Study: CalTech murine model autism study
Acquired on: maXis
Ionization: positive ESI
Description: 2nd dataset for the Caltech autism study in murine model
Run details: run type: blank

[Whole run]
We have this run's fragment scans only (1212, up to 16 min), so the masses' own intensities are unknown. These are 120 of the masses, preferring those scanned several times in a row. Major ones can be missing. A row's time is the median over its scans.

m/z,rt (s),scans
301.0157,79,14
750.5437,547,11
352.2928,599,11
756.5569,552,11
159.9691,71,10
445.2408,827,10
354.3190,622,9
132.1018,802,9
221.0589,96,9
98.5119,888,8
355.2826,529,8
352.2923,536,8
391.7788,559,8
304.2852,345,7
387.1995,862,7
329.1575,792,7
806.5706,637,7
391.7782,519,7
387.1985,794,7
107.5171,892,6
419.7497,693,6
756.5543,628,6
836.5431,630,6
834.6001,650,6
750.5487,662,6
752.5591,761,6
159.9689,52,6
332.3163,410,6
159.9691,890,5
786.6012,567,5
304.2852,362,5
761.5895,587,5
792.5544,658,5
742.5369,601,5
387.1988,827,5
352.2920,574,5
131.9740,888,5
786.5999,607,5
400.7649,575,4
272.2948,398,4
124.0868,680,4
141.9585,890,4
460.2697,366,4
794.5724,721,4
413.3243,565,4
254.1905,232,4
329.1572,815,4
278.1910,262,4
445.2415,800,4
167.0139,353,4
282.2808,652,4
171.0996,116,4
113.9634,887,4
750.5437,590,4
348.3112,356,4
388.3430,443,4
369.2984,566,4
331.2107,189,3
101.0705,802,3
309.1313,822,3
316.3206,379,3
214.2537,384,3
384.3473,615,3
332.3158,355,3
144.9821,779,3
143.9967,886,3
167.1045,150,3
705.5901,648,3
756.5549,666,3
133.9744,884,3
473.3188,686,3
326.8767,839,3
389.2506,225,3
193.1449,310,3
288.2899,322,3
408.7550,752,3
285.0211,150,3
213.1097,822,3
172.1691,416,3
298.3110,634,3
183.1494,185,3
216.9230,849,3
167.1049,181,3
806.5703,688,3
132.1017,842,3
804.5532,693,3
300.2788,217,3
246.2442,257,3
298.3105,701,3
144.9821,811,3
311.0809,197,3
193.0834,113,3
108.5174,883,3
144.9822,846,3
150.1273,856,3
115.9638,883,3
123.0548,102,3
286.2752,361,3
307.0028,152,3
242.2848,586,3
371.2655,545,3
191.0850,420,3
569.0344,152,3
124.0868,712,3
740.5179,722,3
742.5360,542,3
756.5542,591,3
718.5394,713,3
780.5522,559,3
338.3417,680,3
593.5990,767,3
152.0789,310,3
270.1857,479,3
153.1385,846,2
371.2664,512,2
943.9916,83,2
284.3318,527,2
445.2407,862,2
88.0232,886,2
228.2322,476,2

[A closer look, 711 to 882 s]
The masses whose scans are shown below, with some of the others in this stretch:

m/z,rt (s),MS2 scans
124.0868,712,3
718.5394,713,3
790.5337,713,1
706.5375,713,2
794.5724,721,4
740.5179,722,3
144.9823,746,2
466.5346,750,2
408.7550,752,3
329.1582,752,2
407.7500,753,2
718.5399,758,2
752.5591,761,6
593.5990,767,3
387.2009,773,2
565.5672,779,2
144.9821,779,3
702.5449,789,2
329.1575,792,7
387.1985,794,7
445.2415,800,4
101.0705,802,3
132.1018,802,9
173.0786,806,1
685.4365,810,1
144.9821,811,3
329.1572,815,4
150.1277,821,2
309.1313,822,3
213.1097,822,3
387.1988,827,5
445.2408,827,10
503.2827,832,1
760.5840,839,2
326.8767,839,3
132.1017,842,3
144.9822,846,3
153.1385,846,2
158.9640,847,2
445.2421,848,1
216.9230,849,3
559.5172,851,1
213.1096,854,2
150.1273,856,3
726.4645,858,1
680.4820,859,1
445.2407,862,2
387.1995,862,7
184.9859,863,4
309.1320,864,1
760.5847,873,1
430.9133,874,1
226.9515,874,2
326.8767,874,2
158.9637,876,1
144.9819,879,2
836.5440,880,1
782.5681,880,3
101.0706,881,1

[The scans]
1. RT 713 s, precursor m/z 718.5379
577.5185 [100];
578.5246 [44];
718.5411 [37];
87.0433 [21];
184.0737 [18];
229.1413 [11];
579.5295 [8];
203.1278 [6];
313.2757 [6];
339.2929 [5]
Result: Ion formula C39H77NO8P+; adduct and structure open. (p = 1.00). Class: Glycerophospholipids.
Peak formulas, by exact mass:
718.5411: C39H77NO8P+ (precursor)
577.5185: C37H69O4+
229.1413: C12H21O4+
203.1278: C10H19O4+
184.0737: C5H15NO4P+
87.0433: C4H7O2+

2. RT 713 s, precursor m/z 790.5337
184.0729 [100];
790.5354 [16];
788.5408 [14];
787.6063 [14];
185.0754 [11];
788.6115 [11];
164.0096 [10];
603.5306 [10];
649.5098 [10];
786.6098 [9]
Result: Tentative composition C45H77NO8P+. (p = 0.84). Class: Glycerophospholipids.
Peak formulas, by exact mass:
790.5354: C45H77NO8P+ (precursor)
603.5306: C39H71O4+
184.0729: C5H15NO4P+
164.0096: C4H7NO4P+

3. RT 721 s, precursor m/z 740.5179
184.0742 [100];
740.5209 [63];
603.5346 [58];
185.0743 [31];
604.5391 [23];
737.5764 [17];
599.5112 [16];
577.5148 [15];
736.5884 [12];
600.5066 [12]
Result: Ion formula C39H76NNaO8P+; adduct and structure open. (p = 0.96) Class: Glycerophospholipids. Another ion of the same compound would help confirm this.

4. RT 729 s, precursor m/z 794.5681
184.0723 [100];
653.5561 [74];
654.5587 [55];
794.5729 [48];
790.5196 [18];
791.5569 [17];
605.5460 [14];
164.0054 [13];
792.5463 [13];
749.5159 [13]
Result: Ion formula C45H81NO8P+; adduct and structure open. (p = 0.97). Class: Glycerophospholipids.
Peak formulas, by exact mass:
794.5729: C45H81NO8P+ (precursor)
749.5159: C43H74O8P+
654.5587: C39H77NO4P+
605.5460: C39H73O4+
184.0723: C5H15NO4P+

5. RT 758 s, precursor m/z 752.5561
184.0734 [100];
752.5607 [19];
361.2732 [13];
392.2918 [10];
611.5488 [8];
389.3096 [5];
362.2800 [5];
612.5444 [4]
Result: Ion formula C43H79NO7P+; adduct and structure open. (p = 0.95). Class: Glycerophospholipids.
Peak formulas, by exact mass:
752.5607: C43H79NO7P+ (precursor)
612.5444: C37H75NO3P+
611.5488: C38H76O3P+
362.2800: C19H41NO3P+
361.2732: C23H37O3+
184.0734: C5H15NO4P+

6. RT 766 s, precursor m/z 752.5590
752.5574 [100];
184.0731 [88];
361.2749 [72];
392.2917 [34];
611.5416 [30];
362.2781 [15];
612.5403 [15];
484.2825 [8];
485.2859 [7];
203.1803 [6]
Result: Ion formula C43H79NO7P+; adduct and structure open. (p = 1.00). Class: Glycerophospholipids.
Peak formulas, by exact mass:
752.5574: C43H79NO7P+ (precursor)
611.5416: C41H71O3+
484.2825: C25H43NO6P+
361.2749: C23H37O3+
203.1803: C15H23+
184.0731: C5H15NO4P+

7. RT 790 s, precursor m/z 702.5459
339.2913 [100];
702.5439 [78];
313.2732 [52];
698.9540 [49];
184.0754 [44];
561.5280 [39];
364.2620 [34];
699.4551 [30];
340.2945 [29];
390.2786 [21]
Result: Ion formula C39H77NO7P+; adduct and structure open. (p = 0.96). Class: Glycerophospholipids.
Peak formulas, by exact mass:
702.5439: C39H77NO7P+ (precursor)
390.2786: C20H41NO4P+
313.2732: C19H37O3+
184.0754: C12H10NO+

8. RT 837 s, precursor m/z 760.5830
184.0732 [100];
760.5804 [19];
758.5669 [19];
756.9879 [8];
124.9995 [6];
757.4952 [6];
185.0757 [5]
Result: [M+H]+ of PC 34:1, C42H82NO8P (rule-based lipid annotation). Only the total of carbons and double bonds is known.
Peak formulas, by exact mass:
760.5804: C42H83NO8P+ (precursor)
184.0732: C5H15NO4P+
124.9995: C2H6O4P+

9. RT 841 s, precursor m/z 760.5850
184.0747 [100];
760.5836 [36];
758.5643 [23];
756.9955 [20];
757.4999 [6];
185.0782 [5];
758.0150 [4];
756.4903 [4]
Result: Level 3: PC 34:1 | C42H82NO8P | [M+H]+. Sum composition; the individual chains are not resolved.
Peak formulas, by exact mass:
760.5836: C42H83NO8P+ (precursor)
184.0747: C12H10NO+

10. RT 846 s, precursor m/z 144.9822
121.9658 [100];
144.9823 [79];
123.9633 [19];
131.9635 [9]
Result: Likely inorganic or metal-containing ion. (p = 0.80)

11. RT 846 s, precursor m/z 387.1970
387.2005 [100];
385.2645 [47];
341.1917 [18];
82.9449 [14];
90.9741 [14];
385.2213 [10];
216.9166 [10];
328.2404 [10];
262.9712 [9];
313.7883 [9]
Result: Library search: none. Formula: undetermined. Losses from the precursor: CH2O2 to 341.1917.

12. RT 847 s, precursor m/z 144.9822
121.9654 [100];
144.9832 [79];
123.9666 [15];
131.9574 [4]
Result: Likely inorganic or metal-containing ion. (p = 0.80)

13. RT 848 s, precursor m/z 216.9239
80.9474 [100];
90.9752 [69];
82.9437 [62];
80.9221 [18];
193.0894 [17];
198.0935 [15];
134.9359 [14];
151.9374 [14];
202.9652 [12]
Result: Likely salt cluster ion: C2O2ClF3Na3+. (p = 0.97)

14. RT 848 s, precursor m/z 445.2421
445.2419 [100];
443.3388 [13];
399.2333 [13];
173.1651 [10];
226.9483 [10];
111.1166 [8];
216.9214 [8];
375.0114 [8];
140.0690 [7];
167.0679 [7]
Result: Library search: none. Formula: undetermined.

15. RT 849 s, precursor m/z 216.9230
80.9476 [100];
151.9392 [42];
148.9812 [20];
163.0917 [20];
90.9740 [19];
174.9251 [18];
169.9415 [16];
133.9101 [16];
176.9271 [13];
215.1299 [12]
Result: Likely salt cluster ion: C2O2ClF3Na3+. This scan alone may not settle the call. (p = 0.95)

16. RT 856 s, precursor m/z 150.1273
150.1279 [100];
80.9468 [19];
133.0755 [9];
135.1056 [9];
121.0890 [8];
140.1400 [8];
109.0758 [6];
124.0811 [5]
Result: Ion formula C10H16N+; adduct and structure open.

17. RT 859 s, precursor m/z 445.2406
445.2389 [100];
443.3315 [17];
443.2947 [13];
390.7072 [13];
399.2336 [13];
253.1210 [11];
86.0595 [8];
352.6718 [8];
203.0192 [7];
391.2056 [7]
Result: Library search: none. Formula: undetermined. Losses from the precursor: CH2O2 to 399.2336.

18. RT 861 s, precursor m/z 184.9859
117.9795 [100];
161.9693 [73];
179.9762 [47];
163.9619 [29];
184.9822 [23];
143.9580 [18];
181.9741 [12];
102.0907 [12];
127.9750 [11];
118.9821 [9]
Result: Likely inorganic or metal-containing ion. (p = 0.80)

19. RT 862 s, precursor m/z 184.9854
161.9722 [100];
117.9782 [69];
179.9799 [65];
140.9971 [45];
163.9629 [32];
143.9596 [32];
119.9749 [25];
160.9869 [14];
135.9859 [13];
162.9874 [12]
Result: Likely inorganic or metal-containing ion. (p = 0.80)

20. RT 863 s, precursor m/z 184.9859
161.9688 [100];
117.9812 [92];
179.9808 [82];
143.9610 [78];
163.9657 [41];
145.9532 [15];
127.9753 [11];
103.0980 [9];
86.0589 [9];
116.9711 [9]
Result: Likely inorganic or metal-containing ion. (p = 0.80)

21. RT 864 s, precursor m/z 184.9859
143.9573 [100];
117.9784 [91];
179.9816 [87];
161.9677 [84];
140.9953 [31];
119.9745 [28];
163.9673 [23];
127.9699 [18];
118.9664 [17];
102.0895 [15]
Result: Likely inorganic or metal-containing ion. (p = 0.80)

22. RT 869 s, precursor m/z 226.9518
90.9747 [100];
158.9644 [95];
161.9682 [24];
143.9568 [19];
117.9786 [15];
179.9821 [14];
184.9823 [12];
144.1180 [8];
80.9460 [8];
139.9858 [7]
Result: Likely salt cluster ion. (p = 0.80)

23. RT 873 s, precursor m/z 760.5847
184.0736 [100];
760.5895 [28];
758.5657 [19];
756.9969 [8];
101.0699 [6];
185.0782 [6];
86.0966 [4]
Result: PC 34:1, C42H82NO8P, [M+H]+; phosphatidylcholine by its class-specific fragments.
Peak formulas, by exact mass:
760.5895: C42H83NO8P+ (precursor)
184.0736: C5H15NO4P+
86.0966: C5H12N+

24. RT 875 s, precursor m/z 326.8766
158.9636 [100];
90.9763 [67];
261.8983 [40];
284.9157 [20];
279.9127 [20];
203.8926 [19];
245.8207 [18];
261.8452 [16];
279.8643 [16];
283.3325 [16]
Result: Likely inorganic or metal-containing ion. This scan alone may not settle the call. (p = 0.73)

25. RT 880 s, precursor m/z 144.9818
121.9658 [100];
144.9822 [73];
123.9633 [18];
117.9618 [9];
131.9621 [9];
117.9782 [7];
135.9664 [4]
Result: Likely inorganic or metal-containing ion. (p = 0.80)

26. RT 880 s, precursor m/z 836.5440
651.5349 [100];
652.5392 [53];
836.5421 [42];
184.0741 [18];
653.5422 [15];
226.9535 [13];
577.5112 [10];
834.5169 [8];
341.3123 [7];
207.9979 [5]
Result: [M+H]+ of PS 40:6, C46H78NO10P (rule-based lipid annotation). Only the total of carbons and double bonds is known.

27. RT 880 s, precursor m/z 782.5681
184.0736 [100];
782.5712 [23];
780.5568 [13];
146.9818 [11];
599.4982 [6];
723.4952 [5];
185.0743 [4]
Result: Tentative composition C44H81NO8P+. (p = 0.70). Class: Glycerophospholipids.
Peak formulas, by exact mass:
782.5712: C44H81NO8P+ (precursor)
723.4952: C41H72O8P+
184.0736: C5H15NO4P+

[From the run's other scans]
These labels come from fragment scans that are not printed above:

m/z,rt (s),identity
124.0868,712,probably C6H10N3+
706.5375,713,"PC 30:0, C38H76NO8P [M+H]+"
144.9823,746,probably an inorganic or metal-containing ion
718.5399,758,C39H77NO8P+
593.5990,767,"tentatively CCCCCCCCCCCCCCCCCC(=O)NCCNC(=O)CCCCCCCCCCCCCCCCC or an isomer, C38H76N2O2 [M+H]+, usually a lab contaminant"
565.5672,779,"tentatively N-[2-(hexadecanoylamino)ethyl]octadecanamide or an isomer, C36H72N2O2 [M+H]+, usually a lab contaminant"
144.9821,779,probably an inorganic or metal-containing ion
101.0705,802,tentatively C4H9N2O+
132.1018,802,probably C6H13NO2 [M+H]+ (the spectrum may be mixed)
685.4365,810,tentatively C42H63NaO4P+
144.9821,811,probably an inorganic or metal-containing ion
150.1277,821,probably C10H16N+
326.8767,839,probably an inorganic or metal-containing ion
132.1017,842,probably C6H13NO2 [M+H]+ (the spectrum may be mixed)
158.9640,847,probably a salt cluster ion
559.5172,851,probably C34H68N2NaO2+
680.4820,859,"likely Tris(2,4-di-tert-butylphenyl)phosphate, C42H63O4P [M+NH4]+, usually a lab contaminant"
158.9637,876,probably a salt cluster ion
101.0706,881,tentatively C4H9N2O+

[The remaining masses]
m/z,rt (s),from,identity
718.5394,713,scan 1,C39H77NO8P+
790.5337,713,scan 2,tentatively C45H77NO8P+
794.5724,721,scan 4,C45H81NO8P+
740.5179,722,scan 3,probably C39H76NNaO8P+
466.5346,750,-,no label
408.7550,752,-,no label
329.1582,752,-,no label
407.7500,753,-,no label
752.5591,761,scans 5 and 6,C43H79NO7P+
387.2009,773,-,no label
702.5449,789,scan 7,C39H77NO7P+
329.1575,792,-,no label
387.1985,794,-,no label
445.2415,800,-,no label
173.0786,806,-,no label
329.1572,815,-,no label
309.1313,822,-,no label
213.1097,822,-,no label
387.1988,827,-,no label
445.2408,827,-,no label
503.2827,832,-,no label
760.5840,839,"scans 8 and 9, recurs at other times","PC 34:1, C42H82NO8P [M+H]+ (perhaps background, or a peak's tail)"
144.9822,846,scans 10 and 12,probably an inorganic or metal-containing ion
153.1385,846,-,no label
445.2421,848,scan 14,no label
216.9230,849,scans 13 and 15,probably a salt cluster ion
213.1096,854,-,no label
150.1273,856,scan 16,probably C10H16N+
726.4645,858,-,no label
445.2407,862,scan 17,no label
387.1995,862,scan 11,no label
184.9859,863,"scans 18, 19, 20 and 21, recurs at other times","probably an inorganic or metal-containing ion (perhaps background, or a peak's tail)"
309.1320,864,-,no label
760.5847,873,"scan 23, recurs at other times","PC 34:1, C42H82NO8P [M+H]+ (perhaps background, or a peak's tail)"
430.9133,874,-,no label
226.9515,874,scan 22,probably a salt cluster ion
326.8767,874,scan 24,probably an inorganic or metal-containing ion
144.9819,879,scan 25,probably an inorganic or metal-containing ion
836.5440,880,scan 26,"PS 40:6, C46H78NO10P [M+H]+"
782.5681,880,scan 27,tentatively C44H81NO8P+